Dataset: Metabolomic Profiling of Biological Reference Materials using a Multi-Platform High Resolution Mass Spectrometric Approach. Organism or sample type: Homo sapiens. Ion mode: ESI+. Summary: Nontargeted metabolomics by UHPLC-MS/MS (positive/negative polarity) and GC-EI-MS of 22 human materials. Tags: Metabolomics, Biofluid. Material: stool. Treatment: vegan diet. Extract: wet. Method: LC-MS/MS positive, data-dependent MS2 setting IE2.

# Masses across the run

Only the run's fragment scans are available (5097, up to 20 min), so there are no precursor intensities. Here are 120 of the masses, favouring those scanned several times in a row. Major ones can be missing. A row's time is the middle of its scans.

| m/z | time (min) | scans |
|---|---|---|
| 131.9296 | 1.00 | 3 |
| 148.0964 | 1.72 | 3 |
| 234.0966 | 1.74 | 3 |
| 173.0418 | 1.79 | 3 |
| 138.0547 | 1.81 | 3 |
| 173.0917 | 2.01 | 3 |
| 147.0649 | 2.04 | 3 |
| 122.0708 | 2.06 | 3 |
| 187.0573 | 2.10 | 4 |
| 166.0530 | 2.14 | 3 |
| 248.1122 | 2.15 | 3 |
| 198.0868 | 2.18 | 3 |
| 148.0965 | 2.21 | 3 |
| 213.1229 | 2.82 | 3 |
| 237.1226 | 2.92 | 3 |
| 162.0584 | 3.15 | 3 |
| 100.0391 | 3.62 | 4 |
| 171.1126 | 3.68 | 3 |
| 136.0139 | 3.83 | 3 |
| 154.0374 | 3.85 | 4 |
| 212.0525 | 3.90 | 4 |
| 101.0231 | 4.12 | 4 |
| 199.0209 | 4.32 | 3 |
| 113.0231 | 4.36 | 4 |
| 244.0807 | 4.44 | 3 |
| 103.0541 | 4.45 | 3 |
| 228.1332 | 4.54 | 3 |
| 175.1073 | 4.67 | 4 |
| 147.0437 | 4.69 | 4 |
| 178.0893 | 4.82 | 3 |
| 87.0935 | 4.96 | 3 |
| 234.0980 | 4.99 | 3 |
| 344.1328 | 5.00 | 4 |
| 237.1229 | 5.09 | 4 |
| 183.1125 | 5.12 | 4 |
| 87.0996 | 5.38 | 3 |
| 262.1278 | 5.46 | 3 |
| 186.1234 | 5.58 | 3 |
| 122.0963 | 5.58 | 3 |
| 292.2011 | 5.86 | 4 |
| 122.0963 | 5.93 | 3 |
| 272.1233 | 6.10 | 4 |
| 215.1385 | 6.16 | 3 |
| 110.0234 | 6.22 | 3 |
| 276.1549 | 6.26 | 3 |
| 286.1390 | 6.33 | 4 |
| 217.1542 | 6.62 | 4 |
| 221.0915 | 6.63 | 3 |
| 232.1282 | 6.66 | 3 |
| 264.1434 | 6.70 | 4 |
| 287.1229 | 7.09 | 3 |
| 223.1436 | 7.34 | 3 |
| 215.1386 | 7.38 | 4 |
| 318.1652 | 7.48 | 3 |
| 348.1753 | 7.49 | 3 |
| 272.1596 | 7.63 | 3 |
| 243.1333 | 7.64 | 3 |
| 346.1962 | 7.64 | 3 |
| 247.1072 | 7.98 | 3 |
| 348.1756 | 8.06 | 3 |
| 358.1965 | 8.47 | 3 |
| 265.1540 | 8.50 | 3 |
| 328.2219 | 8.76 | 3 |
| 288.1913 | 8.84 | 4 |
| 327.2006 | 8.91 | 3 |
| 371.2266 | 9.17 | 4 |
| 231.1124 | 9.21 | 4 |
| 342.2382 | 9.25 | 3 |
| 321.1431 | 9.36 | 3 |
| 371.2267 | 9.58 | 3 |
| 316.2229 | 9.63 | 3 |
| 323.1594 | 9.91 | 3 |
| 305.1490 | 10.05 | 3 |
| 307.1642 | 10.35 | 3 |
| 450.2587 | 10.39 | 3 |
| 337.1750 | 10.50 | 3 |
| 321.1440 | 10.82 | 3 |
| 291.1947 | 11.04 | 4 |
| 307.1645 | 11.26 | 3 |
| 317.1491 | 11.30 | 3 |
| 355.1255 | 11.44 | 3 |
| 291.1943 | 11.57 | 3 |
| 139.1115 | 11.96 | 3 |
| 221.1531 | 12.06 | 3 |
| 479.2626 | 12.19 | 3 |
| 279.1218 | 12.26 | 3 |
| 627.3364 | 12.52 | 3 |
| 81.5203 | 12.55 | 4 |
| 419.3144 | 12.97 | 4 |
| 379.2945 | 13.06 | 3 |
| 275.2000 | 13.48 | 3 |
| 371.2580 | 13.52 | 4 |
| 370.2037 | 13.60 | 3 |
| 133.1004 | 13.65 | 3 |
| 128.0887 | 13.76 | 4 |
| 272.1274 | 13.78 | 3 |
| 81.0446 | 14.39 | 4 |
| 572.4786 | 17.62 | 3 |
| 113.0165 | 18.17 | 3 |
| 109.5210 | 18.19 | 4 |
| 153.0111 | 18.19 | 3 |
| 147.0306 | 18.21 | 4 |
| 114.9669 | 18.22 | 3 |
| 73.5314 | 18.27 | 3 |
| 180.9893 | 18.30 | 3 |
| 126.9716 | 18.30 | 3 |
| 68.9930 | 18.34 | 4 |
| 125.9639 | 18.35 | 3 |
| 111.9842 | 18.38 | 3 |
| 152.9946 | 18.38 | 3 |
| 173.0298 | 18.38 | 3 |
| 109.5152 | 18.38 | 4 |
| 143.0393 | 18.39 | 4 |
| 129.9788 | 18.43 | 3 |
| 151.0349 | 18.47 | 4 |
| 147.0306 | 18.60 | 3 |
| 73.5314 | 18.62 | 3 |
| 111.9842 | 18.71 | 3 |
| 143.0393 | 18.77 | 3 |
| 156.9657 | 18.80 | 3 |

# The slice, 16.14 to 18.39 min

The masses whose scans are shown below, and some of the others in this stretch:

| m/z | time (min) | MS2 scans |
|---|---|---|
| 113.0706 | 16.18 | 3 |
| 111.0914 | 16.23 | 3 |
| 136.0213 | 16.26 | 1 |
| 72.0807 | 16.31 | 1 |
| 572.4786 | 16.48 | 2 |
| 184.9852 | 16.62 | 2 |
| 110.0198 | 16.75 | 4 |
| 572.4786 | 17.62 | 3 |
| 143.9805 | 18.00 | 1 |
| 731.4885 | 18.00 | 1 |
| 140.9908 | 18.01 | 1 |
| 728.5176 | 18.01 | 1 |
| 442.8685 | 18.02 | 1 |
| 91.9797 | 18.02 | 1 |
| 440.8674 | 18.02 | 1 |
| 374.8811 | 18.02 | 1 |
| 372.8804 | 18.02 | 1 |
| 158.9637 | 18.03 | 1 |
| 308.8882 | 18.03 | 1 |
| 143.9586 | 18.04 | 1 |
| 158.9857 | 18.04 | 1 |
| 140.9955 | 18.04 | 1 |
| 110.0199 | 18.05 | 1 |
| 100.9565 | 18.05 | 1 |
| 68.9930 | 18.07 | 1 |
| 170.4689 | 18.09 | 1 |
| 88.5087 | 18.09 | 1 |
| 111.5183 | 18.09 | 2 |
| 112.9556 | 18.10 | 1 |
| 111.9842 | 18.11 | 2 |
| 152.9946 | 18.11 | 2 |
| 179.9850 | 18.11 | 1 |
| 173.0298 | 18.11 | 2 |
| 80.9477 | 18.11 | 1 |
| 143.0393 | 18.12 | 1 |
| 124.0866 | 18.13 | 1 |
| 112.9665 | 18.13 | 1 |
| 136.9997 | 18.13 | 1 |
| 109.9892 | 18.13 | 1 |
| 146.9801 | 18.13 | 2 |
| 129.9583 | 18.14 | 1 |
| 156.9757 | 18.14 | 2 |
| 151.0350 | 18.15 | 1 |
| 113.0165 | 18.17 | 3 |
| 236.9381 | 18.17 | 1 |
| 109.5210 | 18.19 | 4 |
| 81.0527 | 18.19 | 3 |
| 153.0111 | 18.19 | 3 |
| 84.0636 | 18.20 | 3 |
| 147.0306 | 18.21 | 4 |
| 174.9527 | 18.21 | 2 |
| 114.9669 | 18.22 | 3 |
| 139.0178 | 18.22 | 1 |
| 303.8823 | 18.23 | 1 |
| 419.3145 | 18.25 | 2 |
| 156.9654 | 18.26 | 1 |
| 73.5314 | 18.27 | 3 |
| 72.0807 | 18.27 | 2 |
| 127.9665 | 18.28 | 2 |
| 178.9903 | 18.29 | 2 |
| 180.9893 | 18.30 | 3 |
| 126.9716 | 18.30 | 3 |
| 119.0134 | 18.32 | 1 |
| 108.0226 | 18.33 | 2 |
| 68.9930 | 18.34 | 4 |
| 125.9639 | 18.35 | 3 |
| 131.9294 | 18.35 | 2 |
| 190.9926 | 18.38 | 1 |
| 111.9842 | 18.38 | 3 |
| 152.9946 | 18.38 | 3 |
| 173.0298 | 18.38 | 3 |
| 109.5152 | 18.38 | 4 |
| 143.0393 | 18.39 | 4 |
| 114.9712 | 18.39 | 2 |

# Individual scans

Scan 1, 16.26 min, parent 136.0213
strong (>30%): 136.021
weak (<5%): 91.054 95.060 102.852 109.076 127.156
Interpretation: Ion formula probably C7H6NS+.

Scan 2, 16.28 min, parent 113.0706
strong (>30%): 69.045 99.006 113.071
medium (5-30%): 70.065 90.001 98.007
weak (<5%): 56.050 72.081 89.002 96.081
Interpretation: Likely formula C5H8N2O ([M+H]+, ion C5H9N2O+).

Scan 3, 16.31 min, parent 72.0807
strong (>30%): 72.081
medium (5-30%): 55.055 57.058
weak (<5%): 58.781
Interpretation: Likely formula C4H9N ([M+H]+, ion C4H10N+). (p = 0.92).
Peak formulas, by exact mass: m/z 72.081 precursor; m/z 55.055 C4H7+ (NH3 lost)
Candidates, with the chance of each: 0.38 Pyrrolidine, C1CCNC1 as [M+H]+; 0.05 1-amino-2-methylpropan-2-ol, CC(C)(O)CN as [M+H-H2O]+; 0.57 other

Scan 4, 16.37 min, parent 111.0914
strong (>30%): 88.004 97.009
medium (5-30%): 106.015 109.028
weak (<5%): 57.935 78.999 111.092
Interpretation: Ion formula probably C6H11N2+. Possibly formed in the source. Much of the strong signal is not assigned to this ion.

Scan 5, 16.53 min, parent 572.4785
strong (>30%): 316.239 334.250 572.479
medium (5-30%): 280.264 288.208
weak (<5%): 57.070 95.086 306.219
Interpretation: Tentative formulas, best first: C33H67NO4P+ 0.46.

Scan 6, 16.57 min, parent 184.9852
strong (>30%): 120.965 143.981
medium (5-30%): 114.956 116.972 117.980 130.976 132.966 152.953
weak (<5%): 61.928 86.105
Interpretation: Reads as inorganic or metal-containing ion. (p = 0.80)

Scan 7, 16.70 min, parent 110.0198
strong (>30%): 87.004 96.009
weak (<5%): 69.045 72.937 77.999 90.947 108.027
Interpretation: Reads as inorganic or metal-containing ion. (p = 0.92)

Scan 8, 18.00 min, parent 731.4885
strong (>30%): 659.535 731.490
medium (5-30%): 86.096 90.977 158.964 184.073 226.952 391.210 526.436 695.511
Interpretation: Losses from the precursor: HCl to 695.511. Small ions: 86.096 C5H12N+.

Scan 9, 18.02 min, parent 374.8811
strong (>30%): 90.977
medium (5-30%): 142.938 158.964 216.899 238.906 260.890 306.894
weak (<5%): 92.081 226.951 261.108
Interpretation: Reads as inorganic or metal-containing ion. (p = 0.80)

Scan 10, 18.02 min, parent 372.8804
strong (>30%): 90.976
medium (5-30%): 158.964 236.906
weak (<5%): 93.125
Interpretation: Reads as inorganic or metal-containing ion. (p = 0.80)

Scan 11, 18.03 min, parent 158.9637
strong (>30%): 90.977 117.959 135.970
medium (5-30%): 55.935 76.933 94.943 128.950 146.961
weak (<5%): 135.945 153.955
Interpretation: Reads as salt cluster ion. (p = 0.80)

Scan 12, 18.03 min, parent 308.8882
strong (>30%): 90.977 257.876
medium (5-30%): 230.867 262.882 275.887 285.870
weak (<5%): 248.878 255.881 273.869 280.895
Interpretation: Reads as inorganic or metal-containing ion. (p = 0.65)

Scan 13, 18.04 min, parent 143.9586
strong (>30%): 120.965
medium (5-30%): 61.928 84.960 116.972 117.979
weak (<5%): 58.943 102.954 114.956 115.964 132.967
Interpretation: Reads as inorganic or metal-containing ion. (p = 0.80)

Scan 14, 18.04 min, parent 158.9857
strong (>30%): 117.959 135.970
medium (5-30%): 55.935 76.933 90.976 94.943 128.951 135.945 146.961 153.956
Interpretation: Reads as inorganic or metal-containing ion. (p = 0.80)

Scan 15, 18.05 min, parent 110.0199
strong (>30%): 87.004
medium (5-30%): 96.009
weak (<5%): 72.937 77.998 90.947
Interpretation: Reads as inorganic or metal-containing ion. (p = 0.92)

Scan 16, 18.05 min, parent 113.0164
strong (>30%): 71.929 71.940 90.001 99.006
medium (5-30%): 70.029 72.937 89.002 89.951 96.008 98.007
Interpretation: No confident match or formula.

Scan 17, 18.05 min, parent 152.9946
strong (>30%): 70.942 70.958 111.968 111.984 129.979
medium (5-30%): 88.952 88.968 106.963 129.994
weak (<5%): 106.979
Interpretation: Reads as inorganic or metal-containing ion. (p = 0.80)

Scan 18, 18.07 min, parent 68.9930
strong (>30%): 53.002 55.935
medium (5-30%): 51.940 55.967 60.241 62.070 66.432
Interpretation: Reads as inorganic or metal-containing ion. A better scan would help confirm this. (p = 0.78)

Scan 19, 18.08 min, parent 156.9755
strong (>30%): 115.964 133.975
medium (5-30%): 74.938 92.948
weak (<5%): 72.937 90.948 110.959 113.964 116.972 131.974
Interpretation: Reads as inorganic or metal-containing ion. (p = 0.80)

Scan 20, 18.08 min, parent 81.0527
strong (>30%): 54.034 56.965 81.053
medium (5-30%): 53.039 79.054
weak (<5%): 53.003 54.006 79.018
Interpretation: Unknown.

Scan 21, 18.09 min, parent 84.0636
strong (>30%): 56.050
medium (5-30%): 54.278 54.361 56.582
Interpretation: Likely formula C4H6N2 ([M+H]+, ion C4H7N2+). (p = 0.92) Likely class: Azoles. The selected precursor is its M+1 isotope peak.

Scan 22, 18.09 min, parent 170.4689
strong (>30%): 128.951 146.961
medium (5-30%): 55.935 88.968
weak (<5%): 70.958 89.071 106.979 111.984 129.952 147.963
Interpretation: Reads as inorganic or metal-containing ion. (p = 0.80)

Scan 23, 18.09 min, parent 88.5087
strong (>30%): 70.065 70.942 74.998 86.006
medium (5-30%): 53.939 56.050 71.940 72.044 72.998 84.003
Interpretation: Not annotated.

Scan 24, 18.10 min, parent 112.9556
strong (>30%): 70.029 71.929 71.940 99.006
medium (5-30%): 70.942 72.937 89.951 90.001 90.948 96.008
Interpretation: Reads as inorganic or metal-containing ion. (p = 0.80)

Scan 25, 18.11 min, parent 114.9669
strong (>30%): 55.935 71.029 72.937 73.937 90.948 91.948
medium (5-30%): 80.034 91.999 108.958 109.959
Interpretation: Reads as inorganic or metal-containing ion. (p = 0.80)

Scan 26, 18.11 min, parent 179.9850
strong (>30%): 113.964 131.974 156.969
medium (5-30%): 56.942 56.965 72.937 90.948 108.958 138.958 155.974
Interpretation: Likely iron adduct ion: FeC5H6N3O+. (p = 0.94)

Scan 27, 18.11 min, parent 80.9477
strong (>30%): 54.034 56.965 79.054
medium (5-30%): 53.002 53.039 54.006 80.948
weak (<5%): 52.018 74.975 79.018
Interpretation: No confident match or formula.

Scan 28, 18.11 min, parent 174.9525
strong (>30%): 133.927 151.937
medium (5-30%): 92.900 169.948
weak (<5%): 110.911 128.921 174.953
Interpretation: Reads as inorganic or metal-containing ion. (p = 0.80)

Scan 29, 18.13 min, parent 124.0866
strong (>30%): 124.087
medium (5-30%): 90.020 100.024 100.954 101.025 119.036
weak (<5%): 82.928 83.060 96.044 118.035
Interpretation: Ion formula probably C6H10N3+. Another ion of the same compound would help confirm this.

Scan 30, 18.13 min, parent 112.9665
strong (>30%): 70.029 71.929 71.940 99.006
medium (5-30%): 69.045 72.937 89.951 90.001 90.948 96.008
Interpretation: Reads as inorganic or metal-containing ion. (p = 0.80)

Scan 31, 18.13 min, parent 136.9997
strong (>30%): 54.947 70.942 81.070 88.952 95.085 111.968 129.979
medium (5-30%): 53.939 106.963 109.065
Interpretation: Reads as inorganic or metal-containing ion. (p = 0.80)

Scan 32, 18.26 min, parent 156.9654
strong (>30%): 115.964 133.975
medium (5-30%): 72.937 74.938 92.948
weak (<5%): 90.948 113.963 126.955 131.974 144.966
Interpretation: Reads as inorganic or metal-containing ion. (p = 0.80)

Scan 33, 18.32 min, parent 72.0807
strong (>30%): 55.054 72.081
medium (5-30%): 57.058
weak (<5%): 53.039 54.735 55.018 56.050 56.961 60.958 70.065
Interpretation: Likely formula C4H9N ([M+H]+, ion C4H10N+). (p = 0.96).
Peak formulas, by exact mass: m/z 72.081 precursor; m/z 56.050 C3H6N+ (CH4 lost); m/z 55.054 C4H7+ (NH3 lost)
Candidates for C4H9N [M+H]+, with the chance of each: 0.12 Pyrrolidine, C1CCNC1; 0.04 2,3-dimethylaziridine, CC1NC1C; 0.04 2,2-dimethylaziridine, CC1(C)CN1; 0.03 butan-2-imine, CCC(C)=N; 0.77 other

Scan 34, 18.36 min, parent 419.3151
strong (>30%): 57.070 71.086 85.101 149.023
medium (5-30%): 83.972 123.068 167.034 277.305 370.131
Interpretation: Likely formula C26H42O4 ([M+H]+, ion C26H43O4+). (p = 0.97). Likely class: Benzene and substituted derivatives.
Peak formulas, by exact mass: m/z 167.034 C8H7O4+; m/z 149.023 C8H5O3+; m/z 85.101 C6H13+; m/z 71.086 C5H11+; m/z 57.070 C4H9+

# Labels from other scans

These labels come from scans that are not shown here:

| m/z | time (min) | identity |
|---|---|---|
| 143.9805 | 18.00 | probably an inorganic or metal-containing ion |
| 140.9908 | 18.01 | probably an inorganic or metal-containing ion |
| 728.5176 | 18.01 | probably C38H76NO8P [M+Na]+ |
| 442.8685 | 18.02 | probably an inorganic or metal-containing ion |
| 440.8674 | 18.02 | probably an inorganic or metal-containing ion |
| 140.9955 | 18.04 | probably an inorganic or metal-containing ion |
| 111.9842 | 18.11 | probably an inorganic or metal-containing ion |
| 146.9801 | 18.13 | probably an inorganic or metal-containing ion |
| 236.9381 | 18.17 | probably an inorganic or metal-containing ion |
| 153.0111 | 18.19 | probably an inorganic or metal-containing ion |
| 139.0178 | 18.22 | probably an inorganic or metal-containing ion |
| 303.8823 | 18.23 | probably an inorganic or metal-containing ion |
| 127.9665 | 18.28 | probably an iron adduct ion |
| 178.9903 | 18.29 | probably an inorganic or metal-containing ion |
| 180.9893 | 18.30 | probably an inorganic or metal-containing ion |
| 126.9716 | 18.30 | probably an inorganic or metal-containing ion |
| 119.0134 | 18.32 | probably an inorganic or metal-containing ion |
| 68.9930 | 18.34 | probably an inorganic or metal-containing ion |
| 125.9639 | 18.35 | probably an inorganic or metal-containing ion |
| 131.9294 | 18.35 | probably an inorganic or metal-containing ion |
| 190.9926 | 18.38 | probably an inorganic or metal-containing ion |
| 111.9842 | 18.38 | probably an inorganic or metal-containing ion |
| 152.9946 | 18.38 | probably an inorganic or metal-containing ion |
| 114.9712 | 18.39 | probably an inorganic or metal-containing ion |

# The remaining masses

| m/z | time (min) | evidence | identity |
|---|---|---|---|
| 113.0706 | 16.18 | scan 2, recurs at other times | probably C5H8N2O [M+H]+ (perhaps background, or a peak's tail) |
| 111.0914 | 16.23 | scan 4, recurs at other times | tentatively C6H11N2+ (the spectrum may be mixed) (perhaps background, or a peak's tail) |
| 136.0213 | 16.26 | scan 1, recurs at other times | tentatively C7H6NS+ (perhaps background, or a peak's tail) |
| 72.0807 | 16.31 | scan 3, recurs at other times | probably C4H9N [M+H]+ (perhaps background, or a peak's tail) |
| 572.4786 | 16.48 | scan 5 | unknown |
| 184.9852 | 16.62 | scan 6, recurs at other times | probably an inorganic or metal-containing ion (perhaps background, or a peak's tail) |
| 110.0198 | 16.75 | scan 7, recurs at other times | probably an inorganic or metal-containing ion (perhaps background, or a peak's tail) |
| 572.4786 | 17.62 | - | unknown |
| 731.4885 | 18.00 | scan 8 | unknown |
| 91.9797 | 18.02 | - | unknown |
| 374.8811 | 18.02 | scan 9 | probably an inorganic or metal-containing ion |
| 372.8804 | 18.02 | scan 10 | probably an inorganic or metal-containing ion |
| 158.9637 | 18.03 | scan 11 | probably a salt cluster ion |
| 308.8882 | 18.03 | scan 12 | probably an inorganic or metal-containing ion |
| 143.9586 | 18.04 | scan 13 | probably an inorganic or metal-containing ion |
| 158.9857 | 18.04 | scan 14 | probably an inorganic or metal-containing ion |
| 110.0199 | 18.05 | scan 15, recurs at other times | probably an inorganic or metal-containing ion (perhaps background, or a peak's tail) |
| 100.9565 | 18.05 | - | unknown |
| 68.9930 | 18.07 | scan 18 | probably an inorganic or metal-containing ion |
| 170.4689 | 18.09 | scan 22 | probably an inorganic or metal-containing ion |
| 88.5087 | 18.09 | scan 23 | unknown |
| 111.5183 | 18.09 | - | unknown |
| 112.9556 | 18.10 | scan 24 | probably an inorganic or metal-containing ion |
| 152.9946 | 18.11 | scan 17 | probably an inorganic or metal-containing ion |
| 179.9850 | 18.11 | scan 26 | probably an iron adduct ion |
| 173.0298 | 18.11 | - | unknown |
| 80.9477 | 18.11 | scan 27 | unknown |
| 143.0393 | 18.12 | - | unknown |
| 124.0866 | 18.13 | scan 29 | tentatively C6H10N3+ |
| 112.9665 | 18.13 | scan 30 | probably an inorganic or metal-containing ion |
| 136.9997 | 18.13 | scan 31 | probably an inorganic or metal-containing ion |
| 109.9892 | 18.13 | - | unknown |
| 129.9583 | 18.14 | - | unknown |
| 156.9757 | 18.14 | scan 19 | probably an inorganic or metal-containing ion |
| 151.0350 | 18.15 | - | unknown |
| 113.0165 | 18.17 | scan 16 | unknown |
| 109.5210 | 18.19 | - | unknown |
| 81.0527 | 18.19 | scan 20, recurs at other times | unknown (perhaps background, or a peak's tail) |
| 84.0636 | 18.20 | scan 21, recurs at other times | perhaps an isotope peak of C4H7N2+ (perhaps background, or a peak's tail) |
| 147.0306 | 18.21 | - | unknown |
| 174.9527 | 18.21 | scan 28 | probably an inorganic or metal-containing ion |
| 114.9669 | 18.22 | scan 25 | probably an inorganic or metal-containing ion |
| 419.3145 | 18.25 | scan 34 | probably C26H42O4 [M+H]+ |
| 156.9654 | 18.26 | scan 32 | probably an inorganic or metal-containing ion |
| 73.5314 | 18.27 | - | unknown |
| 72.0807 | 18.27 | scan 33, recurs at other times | probably C4H9N [M+H]+ (perhaps background, or a peak's tail) |
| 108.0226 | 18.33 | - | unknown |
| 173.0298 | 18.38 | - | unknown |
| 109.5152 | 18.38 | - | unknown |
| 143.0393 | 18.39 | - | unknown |